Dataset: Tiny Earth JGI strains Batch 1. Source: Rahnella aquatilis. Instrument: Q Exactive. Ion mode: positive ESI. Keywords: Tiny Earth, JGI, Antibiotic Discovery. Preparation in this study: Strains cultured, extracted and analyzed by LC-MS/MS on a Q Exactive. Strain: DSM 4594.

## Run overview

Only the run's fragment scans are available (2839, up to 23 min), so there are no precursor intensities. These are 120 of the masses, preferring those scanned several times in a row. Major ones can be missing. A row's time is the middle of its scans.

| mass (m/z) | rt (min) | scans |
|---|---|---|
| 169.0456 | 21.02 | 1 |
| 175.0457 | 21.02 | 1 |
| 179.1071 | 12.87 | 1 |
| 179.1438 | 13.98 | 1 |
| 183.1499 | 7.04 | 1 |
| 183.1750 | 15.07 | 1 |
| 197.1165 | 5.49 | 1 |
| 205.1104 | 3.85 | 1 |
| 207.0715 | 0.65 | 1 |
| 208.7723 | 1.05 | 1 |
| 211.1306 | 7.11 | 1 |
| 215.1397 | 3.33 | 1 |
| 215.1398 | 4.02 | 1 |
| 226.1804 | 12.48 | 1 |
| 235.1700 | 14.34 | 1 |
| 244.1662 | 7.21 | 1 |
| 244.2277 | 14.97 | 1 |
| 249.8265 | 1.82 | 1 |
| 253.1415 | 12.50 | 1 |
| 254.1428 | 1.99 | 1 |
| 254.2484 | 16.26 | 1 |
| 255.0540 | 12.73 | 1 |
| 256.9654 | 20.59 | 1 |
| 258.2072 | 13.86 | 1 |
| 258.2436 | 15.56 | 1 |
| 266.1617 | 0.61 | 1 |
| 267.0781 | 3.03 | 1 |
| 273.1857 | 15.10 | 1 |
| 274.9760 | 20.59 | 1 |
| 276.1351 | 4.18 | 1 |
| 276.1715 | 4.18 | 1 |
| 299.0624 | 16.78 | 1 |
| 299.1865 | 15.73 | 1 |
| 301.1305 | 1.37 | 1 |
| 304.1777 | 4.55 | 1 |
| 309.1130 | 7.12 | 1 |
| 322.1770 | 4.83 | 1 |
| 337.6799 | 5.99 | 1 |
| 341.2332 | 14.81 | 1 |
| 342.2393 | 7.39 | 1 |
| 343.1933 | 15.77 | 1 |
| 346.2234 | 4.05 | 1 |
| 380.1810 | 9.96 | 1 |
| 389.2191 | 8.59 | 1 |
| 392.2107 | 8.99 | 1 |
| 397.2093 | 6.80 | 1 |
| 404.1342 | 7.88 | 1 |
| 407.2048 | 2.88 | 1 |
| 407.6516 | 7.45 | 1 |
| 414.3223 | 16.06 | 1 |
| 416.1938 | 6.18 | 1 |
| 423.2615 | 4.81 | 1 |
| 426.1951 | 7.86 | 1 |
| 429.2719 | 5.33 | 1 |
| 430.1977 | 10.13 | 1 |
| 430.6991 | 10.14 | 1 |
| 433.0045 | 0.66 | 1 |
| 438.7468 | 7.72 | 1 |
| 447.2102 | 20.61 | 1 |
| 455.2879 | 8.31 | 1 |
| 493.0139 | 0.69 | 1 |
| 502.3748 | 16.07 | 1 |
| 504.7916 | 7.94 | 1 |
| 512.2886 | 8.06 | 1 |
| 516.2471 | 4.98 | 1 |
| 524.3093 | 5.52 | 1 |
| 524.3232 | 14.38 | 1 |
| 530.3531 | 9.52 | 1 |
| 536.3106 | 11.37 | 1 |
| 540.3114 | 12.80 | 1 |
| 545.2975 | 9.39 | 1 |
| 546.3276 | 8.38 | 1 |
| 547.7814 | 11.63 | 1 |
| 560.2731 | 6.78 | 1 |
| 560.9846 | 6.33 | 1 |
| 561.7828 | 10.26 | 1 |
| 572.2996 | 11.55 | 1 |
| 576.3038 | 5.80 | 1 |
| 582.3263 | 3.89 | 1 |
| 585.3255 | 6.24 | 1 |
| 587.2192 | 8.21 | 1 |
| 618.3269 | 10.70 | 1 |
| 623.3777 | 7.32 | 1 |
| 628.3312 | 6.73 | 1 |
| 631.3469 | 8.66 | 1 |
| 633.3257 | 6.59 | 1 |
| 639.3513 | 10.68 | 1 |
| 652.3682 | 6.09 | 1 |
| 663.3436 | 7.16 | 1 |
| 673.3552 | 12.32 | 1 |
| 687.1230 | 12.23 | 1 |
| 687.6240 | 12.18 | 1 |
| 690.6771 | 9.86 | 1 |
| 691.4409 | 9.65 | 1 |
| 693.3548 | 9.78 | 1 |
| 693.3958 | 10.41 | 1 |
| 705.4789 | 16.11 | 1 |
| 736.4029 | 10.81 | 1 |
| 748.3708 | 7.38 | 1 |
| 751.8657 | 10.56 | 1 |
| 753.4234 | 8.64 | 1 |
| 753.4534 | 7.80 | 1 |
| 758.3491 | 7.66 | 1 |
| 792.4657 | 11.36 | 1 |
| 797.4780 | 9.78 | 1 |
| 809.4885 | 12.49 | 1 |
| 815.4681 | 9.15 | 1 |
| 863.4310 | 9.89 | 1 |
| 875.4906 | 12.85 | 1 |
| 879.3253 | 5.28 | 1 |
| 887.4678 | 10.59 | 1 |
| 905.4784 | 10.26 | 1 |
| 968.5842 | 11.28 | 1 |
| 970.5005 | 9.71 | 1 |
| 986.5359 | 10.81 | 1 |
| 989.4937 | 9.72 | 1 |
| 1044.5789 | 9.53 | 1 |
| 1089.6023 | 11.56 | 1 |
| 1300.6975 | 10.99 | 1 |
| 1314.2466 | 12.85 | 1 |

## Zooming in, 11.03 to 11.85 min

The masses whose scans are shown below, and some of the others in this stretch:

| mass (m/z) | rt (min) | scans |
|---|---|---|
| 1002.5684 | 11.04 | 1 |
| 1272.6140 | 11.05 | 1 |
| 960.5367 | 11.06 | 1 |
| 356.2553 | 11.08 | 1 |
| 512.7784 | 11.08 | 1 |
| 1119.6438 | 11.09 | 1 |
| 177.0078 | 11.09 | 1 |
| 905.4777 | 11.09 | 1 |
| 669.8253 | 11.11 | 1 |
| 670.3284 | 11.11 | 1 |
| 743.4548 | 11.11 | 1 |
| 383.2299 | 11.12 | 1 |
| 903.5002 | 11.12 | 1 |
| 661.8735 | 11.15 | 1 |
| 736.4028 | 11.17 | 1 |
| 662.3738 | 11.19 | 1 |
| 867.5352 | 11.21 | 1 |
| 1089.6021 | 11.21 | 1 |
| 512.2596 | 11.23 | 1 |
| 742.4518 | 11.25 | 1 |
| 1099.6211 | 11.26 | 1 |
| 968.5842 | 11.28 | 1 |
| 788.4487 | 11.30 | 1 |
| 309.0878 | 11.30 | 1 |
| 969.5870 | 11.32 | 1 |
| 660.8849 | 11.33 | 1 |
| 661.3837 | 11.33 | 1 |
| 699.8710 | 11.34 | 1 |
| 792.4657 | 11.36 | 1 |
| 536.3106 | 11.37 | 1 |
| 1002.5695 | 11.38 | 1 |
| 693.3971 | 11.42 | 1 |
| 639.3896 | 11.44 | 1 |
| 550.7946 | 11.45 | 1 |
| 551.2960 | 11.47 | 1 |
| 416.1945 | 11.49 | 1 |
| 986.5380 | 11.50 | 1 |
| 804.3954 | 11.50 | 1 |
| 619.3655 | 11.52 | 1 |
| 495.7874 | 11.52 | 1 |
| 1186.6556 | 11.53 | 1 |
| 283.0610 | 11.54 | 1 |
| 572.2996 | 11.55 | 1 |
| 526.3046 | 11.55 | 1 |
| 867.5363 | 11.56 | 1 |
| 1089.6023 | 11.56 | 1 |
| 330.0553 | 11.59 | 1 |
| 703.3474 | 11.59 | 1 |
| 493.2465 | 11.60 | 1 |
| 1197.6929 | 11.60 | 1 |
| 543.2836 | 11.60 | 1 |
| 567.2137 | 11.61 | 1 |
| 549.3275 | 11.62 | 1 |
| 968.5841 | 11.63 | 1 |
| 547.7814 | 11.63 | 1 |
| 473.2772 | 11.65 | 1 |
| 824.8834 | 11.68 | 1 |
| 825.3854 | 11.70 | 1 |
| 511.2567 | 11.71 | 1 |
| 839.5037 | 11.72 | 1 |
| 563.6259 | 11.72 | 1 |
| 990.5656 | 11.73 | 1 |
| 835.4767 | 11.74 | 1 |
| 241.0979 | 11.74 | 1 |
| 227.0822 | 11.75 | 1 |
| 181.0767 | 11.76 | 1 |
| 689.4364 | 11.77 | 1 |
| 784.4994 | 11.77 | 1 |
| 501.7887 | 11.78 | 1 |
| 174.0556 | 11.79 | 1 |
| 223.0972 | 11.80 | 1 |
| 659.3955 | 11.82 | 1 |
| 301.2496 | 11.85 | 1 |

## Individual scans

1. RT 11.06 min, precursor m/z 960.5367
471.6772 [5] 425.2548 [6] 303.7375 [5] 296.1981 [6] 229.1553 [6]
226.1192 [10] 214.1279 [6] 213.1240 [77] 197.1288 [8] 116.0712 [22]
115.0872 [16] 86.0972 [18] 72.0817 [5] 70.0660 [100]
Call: Fragments with one fitting formula: 116.0712 C5H10NO2+, 115.0872 C5H11N2O+, 86.0972 C5H12N+. No confident formula. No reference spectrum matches.

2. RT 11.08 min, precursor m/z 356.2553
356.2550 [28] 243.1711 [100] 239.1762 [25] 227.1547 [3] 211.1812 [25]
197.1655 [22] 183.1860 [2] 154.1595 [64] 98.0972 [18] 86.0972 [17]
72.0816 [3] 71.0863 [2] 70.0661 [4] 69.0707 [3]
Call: Ion C18H34N3O4+, likely [M+H]+ of C18H33N3O4; structure open. Confidence 0.80. Class: Carboxylic acids and derivatives.
Peak formulas, by exact mass: m/z 356.2550 precursor | m/z 243.1711 C12H23N2O3+ | m/z 239.1762 C13H23N2O2+ | m/z 211.1812 C12H23N2O+ | m/z 197.1655 C11H21N2O+ | m/z 154.1595 C10H20N+ | m/z 98.0972 C6H12N+ | m/z 86.0972 C5H12N+ | m/z 70.0661 C4H8N+

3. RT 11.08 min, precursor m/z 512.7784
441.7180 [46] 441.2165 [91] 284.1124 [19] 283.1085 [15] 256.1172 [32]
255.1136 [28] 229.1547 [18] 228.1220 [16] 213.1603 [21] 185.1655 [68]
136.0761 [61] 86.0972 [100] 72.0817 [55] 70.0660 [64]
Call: Fragments with one fitting formula: 136.0761 C8H10NO+, 86.0972 C5H12N+. No confident formula. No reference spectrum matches.

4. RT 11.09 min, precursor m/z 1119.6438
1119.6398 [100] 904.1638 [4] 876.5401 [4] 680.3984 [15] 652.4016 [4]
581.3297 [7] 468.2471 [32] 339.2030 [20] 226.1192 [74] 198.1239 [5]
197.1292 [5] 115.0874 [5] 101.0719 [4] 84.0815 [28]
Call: Fragments with one fitting formula: 115.0874 C5H11N2O+, 84.0815 C5H10N+. No confident formula. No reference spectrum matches.

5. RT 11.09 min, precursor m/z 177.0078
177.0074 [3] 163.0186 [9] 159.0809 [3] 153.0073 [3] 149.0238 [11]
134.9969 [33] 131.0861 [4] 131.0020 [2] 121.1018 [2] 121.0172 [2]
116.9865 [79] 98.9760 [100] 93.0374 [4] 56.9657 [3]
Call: Probably not a sample metabolite as such: calcium adduct ion, CaC4H9O5+. Confidence 0.91.

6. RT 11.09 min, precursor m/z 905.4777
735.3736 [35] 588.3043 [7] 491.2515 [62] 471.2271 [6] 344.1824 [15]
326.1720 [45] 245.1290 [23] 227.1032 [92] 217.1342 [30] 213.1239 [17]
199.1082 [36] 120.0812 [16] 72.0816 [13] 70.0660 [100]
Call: [M+H]+ of C46H64N8O11; a weak lead is CC(NC(=O)C(N)C(C)C)C(=O)N1CCCC1C(=O)NC(Cc1ccccc1)C(=O)N1CCCC1C(=O)NC(CCC(=O)O)C(=O)NC(C(=O)NC(Cc1ccccc1)C(=O)O)C(C)C or something close to it. Confidence 0.52. Class: Carboxylic acids and derivatives.
Structure candidates for C46H64N8O11 [M+H]+, most likely first: CC(NC(=O)C(N)C(C)C)C(=O)N1CCCC1C(=O)NC(Cc1ccccc1)C(=O)N1CCCC1C(=O)NC(CCC(=O)O)C(=O)NC(C(=O)NC(Cc1ccccc1)C(=O)O)C(C)C, p=33% | CC(NC(=O)C(NC(=O)C(N)Cc1ccccc1)C(C)C)C(=O)N1CCCC1C(=O)NC(Cc1ccccc1)C(=O)N1CCCC1C(=O)NC(CCC(=O)O)C(=O)NC(C(=O)O)C(C)C, p=4% | something else, p=63%
Peak formulas, by exact mass: m/z 735.3736 C38H51N6O9+ | m/z 588.3043 C29H42N5O8+ | m/z 471.2271 C25H27N8O2+ | m/z 344.1824 C15H26N3O6+ | m/z 326.1720 C15H24N3O5+ | m/z 245.1290 C14H17N2O2+ | m/z 227.1032 C10H15N2O4+ | m/z 217.1342 C13H17N2O+ | m/z 213.1239 C10H17N2O3+ | m/z 199.1082 C9H15N2O3+ | m/z 120.0812 C8H10N+ | m/z 72.0816 C4H10N+ | m/z 70.0660 C4H8N+

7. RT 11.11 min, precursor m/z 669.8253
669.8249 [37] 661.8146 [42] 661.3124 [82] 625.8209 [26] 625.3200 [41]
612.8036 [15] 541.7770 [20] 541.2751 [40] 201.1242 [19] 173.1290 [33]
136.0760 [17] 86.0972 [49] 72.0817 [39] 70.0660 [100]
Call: Fragments with one fitting formula: 173.1290 C8H17N2O2+, 136.0760 C8H10NO+, 86.0972 C5H12N+. No confident formula. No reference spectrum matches.

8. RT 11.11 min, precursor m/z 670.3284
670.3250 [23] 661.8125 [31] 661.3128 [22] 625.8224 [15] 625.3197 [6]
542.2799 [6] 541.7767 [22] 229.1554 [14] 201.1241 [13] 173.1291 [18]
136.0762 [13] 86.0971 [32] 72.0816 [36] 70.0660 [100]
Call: Fragments with one fitting formula: 173.1291 C8H17N2O2+, 136.0762 C8H10NO+, 86.0971 C5H12N+. No confident formula. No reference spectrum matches.

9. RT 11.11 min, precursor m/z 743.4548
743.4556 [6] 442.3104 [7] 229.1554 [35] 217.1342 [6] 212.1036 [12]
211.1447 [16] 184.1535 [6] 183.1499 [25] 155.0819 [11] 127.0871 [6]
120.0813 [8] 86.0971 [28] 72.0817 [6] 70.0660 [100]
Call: Best ion formula, uncertain: C38H60N7O8+. What was isolated is the M+1 isotope of that ion. Confidence 0.57.

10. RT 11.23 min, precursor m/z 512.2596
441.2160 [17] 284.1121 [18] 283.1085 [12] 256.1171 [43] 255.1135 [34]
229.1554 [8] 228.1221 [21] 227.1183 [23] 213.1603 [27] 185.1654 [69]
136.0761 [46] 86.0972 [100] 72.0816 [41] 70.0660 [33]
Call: Best ion formula, uncertain: C27H35N4O6+. What was isolated is the M+1 isotope of that ion. Confidence 0.64.

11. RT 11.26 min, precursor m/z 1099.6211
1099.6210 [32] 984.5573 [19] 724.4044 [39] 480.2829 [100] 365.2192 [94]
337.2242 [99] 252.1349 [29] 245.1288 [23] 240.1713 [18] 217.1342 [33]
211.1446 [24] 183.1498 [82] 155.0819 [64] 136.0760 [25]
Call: Best ion formula, uncertain: C57H83N10O12+. Confidence 0.60.
Peak formulas, by exact mass: m/z 1099.6210 precursor | m/z 984.5573 C52H74N9O10+ | m/z 252.1349 C12H18N3O3+ | m/z 245.1288 C14H17N2O2+ | m/z 240.1713 C12H22N3O2+ | m/z 217.1342 C13H17N2O+ | m/z 211.1446 C11H19N2O2+ | m/z 183.1498 C10H19N2O+ | m/z 155.0819 C7H11N2O2+ | m/z 136.0760 C8H10NO+

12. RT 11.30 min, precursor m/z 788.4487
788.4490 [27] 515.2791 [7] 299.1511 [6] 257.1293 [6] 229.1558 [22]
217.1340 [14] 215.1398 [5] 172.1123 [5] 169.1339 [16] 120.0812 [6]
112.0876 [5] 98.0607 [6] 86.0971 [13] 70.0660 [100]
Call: Fragments with one fitting formula: 172.1123 C12H14N+, 169.1339 C9H17N2O+, 120.0812 C8H10N+, 98.0607 C5H8NO+, 86.0971 C5H12N+. No confident formula. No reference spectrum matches.

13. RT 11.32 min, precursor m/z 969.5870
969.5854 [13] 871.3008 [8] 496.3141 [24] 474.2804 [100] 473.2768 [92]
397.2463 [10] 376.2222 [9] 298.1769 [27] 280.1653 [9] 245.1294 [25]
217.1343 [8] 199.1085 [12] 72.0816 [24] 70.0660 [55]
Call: Ion C49H78N9O11+, likely [M+H]+ of C49H77N9O11; structure open. Confidence 0.89. Class: Polypeptides. What was isolated is the M+1 isotope of that ion.

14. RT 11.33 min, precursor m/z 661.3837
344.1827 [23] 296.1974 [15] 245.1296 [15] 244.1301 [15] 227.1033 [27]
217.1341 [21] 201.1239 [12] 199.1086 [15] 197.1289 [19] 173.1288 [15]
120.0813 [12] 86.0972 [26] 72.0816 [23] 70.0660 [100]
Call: Fragments with one fitting formula: 173.1288 C8H17N2O2+, 120.0813 C8H10N+, 86.0972 C5H12N+. No confident formula. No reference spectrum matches.

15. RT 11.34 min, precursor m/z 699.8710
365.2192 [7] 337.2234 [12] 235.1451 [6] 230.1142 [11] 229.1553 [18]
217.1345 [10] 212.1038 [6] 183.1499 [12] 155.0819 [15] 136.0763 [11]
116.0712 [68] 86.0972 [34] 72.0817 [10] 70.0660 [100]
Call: Fragments with one fitting formula: 155.0819 C7H11N2O2+, 136.0763 C8H10NO+, 116.0712 C5H10NO2+, 86.0972 C5H12N+. No confident formula. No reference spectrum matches.

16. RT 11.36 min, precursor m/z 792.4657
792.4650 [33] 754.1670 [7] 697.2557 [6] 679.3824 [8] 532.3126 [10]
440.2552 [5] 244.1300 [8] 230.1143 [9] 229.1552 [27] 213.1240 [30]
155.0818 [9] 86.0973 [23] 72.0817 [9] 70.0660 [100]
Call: Ion C40H63N7NaO8+, likely [M+Na]+ of C40H63N7O8; structure open. Another ion of the same compound would help confirm this. Confidence 0.70.
Peak formulas, by exact mass: m/z 792.4650 precursor | m/z 229.1552 C11H21N2O3+ | m/z 213.1240 C10H17N2O3+ | m/z 155.0818 C7H11N2O2+ | m/z 86.0973 C5H12N+ | m/z 72.0817 C4H10N+ | m/z 70.0660 C4H8N+

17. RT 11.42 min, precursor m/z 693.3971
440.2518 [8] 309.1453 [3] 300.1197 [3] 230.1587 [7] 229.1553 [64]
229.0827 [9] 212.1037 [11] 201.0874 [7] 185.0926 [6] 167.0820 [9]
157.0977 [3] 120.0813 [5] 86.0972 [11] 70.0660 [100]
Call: Ion C35H54N6NaO7+, likely [M+Na]+ of C35H54N6O7; structure open. Another ion of the same compound would help confirm this. Confidence 0.80.
Peak formulas, by exact mass: m/z 440.2518 C20H34N5O6+ | m/z 229.1553 C11H21N2O3+ | m/z 229.0827 C9H13N2O5+ | m/z 212.1037 C9H14N3O3+ | m/z 185.0926 C8H13N2O3+ | m/z 167.0820 C8H11N2O2+ | m/z 120.0813 C8H10N+ | m/z 86.0972 C5H12N+ | m/z 70.0660 C4H8N+

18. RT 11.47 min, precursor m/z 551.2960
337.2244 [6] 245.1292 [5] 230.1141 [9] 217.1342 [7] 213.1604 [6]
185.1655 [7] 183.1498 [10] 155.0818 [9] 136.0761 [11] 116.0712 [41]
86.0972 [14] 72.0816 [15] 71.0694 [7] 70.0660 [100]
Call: Fragments with one fitting formula: 155.0818 C7H11N2O2+, 136.0761 C8H10NO+, 116.0712 C5H10NO2+, 86.0972 C5H12N+. No confident formula. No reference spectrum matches.

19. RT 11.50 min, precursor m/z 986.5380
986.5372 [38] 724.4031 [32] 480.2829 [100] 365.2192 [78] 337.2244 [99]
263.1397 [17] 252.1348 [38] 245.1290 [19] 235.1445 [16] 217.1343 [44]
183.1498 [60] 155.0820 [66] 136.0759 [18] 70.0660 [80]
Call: [M+H]+ of C51H71N9O11; a weak lead is CCC(C)C(NC(=O)C1CCCN1C(=O)CNC(=O)C1CCCN1C(=O)C(Cc1ccccc1)NC(=O)C1CCCN1C(=O)C(Cc1ccc(O)cc1)NC(=O)C(N)C(C)C)C(=O)N1CCCC1C(=O)O or something close to it. Confidence 0.51.
Structure candidates for C51H71N9O11 [M+H]+, most likely first: CCC(C)C(NC(=O)C1CCCN1C(=O)CNC(=O)C1CCCN1C(=O)C(Cc1ccccc1)NC(=O)C1CCCN1C(=O)C(Cc1ccc(O)cc1)NC(=O)C(N)C(C)C)C(=O)N1CCCC1C(=O)O, p=35% | something else, p=65%
Peak formulas, by exact mass: m/z 986.5372 precursor | m/z 263.1397 C14H19N2O3+ | m/z 252.1348 C12H18N3O3+ | m/z 245.1290 C14H17N2O2+ | m/z 235.1445 C13H19N2O2+ | m/z 217.1343 C13H17N2O+ | m/z 183.1498 C10H19N2O+ | m/z 155.0820 C7H11N2O2+ | m/z 136.0759 C8H10NO+ | m/z 70.0660 C4H8N+

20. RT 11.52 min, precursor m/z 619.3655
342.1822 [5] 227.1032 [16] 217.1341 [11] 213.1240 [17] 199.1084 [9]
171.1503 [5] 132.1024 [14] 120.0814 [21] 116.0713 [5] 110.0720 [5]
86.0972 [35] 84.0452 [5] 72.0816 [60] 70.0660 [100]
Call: Fragments with one fitting formula: 132.1024 C6H14NO2+, 120.0814 C8H10N+, 86.0972 C5H12N+. No confident formula. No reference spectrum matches.

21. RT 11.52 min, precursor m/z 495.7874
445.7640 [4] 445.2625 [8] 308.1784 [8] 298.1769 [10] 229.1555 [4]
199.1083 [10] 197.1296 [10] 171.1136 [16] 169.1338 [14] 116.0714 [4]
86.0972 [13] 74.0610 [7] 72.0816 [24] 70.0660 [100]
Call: Fragments with one fitting formula: 171.1136 C8H15N2O2+, 169.1338 C9H17N2O+, 86.0972 C5H12N+. No confident formula. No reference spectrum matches.

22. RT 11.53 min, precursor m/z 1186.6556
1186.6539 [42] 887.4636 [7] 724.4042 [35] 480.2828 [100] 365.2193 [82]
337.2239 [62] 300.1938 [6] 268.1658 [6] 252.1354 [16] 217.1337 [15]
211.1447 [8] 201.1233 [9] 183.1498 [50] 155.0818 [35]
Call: Fragments with one fitting formula: 155.0818 C7H11N2O2+. No confident formula. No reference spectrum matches.

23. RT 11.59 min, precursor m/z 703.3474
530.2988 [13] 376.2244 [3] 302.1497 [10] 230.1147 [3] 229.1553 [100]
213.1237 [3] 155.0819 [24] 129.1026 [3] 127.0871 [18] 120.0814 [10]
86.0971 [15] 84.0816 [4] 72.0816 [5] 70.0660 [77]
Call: Fragments with one fitting formula: 155.0819 C7H11N2O2+, 127.0871 C6H11N2O+, 120.0814 C8H10N+, 86.0971 C5H12N+. No confident formula. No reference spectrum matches.

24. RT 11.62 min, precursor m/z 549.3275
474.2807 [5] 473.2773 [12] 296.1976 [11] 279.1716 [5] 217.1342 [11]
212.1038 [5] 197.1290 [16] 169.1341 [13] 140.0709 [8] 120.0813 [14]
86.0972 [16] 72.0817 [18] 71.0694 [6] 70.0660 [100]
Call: Fragments with one fitting formula: 169.1341 C9H17N2O+, 140.0709 C7H10NO2+, 120.0813 C8H10N+, 86.0972 C5H12N+. No confident formula. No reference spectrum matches.

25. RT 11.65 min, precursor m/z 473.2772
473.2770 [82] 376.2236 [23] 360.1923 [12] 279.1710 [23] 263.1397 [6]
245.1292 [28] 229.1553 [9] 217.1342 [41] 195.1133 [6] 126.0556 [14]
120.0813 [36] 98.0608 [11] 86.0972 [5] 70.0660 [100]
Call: Ion C25H37N4O5+, likely [M+H]+ of C25H36N4O5; structure open. Confidence 1.00. Class: Polypeptides.
Structure candidates for C25H36N4O5 [M+H]+, most likely first: CC(C)CC(NC(=O)C(Cc1ccccc1)NC(=O)C1CCCN1C(=O)C1CCCN1)C(=O)O (in silico), p=16% | CCC(C)C(NC(=O)C(Cc1ccccc1)NC(=O)C1CCCN1C(=O)C1CCCN1)C(=O)O (in silico), p=7% | something else, p=77%
Peak formulas, by exact mass: m/z 473.2770 precursor | m/z 376.2236 C20H30N3O4+ (C5H7NO lost) | m/z 360.1923 C19H26N3O4+ | m/z 279.1710 C15H23N2O3+ | m/z 263.1397 C14H19N2O3+ | m/z 245.1292 C14H17N2O2+ | m/z 229.1553 C11H21N2O3+ | m/z 217.1342 C13H17N2O+ | m/z 195.1133 C10H15N2O2+ | m/z 126.0556 C6H8NO2+ | m/z 120.0813 C8H10N+ | m/z 98.0608 C5H8NO+ | m/z 86.0972 C5H12N+ | m/z 70.0660 C4H8N+

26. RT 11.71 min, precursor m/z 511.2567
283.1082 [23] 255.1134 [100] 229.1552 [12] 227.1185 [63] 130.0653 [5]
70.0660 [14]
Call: Ion C27H35N4O6+, likely [M+H]+ of C27H34N4O6; structure open. Confidence 0.95.
Peak formulas, by exact mass: m/z 283.1082 C16H15N2O3+ | m/z 255.1134 C15H15N2O2+ | m/z 229.1552 C11H21N2O3+ | m/z 227.1185 C14H15N2O+ | m/z 130.0653 C9H8N+ | m/z 70.0660 C4H8N+

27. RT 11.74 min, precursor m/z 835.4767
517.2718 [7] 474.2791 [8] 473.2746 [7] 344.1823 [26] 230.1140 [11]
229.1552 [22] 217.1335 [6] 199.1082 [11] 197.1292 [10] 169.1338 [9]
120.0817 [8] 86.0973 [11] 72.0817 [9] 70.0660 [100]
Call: Fragments with one fitting formula: 169.1338 C9H17N2O+, 120.0817 C8H10N+. No confident formula. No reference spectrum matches.

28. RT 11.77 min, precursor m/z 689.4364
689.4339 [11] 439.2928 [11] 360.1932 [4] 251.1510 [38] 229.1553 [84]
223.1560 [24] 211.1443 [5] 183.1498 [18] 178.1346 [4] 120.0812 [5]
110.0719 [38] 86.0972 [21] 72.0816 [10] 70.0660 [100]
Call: Best ion formula, uncertain: C34H57N8O7+. The call may need more than this one scan. Confidence 0.67.
Structure candidates for C34H56N8O7 [M+H]+, most likely first: CC(C)CC(N)C(=O)NC(Cc1cnc[nH]1)C(=O)NC(CC(C)C)C(=O)N1CCCC1C(=O)NC(CC(C)C)C(=O)N1CCCC1C(=O)O, p=39% | something else, p=61%
Peak formulas, by exact mass: m/z 689.4339 precursor | m/z 439.2928 C22H39N4O5+ | m/z 251.1510 C12H19N4O2+ | m/z 229.1553 C11H21N2O3+ | m/z 223.1560 C11H19N4O+ | m/z 211.1443 C11H19N2O2+ | m/z 183.1498 C10H19N2O+ | m/z 178.1346 C10H16N3+ | m/z 120.0812 C8H10N+ | m/z 110.0719 C5H8N3+ | m/z 86.0972 C5H12N+ | m/z 72.0816 C4H10N+ | m/z 70.0660 C4H8N+

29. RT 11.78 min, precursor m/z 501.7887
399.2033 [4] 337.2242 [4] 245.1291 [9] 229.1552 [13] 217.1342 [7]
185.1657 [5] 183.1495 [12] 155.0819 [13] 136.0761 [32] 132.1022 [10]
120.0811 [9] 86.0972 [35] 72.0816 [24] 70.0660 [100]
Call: Fragments with one fitting formula: 155.0819 C7H11N2O2+, 136.0761 C8H10NO+, 132.1022 C6H14NO2+, 120.0811 C8H10N+, 86.0972 C5H12N+. No confident formula. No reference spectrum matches.

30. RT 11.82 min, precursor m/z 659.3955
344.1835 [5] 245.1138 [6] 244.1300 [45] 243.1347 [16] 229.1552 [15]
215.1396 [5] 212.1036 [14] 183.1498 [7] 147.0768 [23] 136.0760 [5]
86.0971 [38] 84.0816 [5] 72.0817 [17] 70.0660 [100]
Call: Fragments with one fitting formula: 147.0768 C5H11N2O3+, 86.0971 C5H12N+. No confident formula. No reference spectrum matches.

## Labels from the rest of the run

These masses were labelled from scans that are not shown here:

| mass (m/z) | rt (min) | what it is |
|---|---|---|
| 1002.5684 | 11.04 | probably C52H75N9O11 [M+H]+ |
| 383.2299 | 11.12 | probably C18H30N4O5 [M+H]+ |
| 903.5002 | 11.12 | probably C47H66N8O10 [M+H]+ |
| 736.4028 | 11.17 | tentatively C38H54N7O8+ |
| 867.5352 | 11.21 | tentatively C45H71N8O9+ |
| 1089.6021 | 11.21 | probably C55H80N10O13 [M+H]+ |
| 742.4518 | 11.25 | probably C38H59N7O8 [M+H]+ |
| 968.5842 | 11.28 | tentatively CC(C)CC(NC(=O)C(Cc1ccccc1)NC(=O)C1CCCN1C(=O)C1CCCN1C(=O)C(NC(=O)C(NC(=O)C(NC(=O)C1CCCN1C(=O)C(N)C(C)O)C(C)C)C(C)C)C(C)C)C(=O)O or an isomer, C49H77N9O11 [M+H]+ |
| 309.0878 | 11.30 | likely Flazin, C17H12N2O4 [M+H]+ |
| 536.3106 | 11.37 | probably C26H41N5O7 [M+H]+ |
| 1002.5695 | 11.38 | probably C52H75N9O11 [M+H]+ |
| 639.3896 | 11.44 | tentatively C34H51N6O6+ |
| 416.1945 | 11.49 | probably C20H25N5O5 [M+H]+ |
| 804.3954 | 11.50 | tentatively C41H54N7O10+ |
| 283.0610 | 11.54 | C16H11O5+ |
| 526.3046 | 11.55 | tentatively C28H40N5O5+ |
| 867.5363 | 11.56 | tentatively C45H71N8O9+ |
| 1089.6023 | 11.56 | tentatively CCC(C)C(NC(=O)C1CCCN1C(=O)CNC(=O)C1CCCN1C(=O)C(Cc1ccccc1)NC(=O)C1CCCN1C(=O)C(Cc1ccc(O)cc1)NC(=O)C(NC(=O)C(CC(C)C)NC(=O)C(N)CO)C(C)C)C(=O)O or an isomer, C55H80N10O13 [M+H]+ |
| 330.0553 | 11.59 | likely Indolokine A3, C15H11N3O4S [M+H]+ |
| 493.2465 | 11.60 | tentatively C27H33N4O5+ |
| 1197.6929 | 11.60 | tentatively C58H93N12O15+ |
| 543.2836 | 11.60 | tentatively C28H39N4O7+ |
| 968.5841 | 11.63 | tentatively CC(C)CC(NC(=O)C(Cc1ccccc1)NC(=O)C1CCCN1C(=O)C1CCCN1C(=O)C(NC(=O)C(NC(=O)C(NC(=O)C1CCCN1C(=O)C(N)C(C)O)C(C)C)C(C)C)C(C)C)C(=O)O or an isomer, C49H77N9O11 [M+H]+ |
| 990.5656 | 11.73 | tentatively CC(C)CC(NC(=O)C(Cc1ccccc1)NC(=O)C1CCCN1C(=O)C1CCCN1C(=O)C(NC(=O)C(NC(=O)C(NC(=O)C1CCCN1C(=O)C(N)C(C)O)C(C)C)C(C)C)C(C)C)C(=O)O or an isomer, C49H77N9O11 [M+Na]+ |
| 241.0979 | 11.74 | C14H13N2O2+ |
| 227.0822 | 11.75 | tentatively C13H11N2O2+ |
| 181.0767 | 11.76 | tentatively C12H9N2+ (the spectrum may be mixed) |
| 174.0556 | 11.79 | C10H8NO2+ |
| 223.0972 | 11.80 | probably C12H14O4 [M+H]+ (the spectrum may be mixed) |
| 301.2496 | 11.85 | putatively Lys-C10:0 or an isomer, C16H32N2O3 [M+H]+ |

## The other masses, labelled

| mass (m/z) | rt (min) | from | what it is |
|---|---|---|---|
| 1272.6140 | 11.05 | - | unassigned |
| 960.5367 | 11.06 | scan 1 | unassigned |
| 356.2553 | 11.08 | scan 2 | probably C18H33N3O4 [M+H]+ |
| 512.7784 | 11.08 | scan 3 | unassigned |
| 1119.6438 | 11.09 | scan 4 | unassigned |
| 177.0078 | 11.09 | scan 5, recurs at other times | probably a calcium adduct ion (perhaps background, or a peak's tail) |
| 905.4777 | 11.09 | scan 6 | tentatively CC(NC(=O)C(N)C(C)C)C(=O)N1CCCC1C(=O)NC(Cc1ccccc1)C(=O)N1CCCC1C(=O)NC(CCC(=O)O)C(=O)NC(C(=O)NC(Cc1ccccc1)C(=O)O)C(C)C or an isomer, C46H64N8O11 [M+H]+ |
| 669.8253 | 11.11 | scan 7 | unassigned |
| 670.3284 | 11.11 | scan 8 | unassigned |
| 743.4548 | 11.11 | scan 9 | perhaps an isotope peak of C38H60N7O8+ |
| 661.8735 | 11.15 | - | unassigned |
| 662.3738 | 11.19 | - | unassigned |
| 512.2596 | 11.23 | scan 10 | perhaps an isotope peak of C27H35N4O6+ |
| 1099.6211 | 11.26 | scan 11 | tentatively C57H83N10O12+ |
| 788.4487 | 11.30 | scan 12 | unassigned |
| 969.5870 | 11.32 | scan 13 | perhaps an isotope peak of C49H78N9O11+ |
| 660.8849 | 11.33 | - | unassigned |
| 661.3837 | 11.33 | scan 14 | unassigned |
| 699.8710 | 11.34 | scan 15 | unassigned |
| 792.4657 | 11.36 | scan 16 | probably C40H63N7O8 [M+Na]+ |
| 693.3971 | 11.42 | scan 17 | probably C35H54N6O7 [M+Na]+ |
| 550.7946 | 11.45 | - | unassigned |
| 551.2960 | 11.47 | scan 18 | unassigned |
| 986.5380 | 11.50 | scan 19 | tentatively CCC(C)C(NC(=O)C1CCCN1C(=O)CNC(=O)C1CCCN1C(=O)C(Cc1ccccc1)NC(=O)C1CCCN1C(=O)C(Cc1ccc(O)cc1)NC(=O)C(N)C(C)C)C(=O)N1CCCC1C(=O)O or an isomer, C51H71N9O11 [M+H]+ |
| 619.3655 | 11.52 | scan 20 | unassigned |
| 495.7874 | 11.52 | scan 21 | unassigned |
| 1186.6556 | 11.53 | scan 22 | unassigned |
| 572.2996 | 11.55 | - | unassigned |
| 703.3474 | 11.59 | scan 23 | unassigned |
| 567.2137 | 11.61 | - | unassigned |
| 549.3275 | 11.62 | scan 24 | unassigned |
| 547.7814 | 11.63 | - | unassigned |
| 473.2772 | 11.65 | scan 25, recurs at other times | probably C25H36N4O5 [M+H]+ (perhaps background, or a peak's tail) |
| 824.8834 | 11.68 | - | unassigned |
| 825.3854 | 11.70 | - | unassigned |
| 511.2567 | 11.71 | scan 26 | probably C27H34N4O6 [M+H]+ |
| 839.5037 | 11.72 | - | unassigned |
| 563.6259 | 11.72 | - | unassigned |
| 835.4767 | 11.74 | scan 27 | unassigned |
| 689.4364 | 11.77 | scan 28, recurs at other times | tentatively C34H57N8O7+ (perhaps background, or a peak's tail) |
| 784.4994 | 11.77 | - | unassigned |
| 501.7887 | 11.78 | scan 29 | unassigned |
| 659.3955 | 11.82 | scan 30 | unassigned |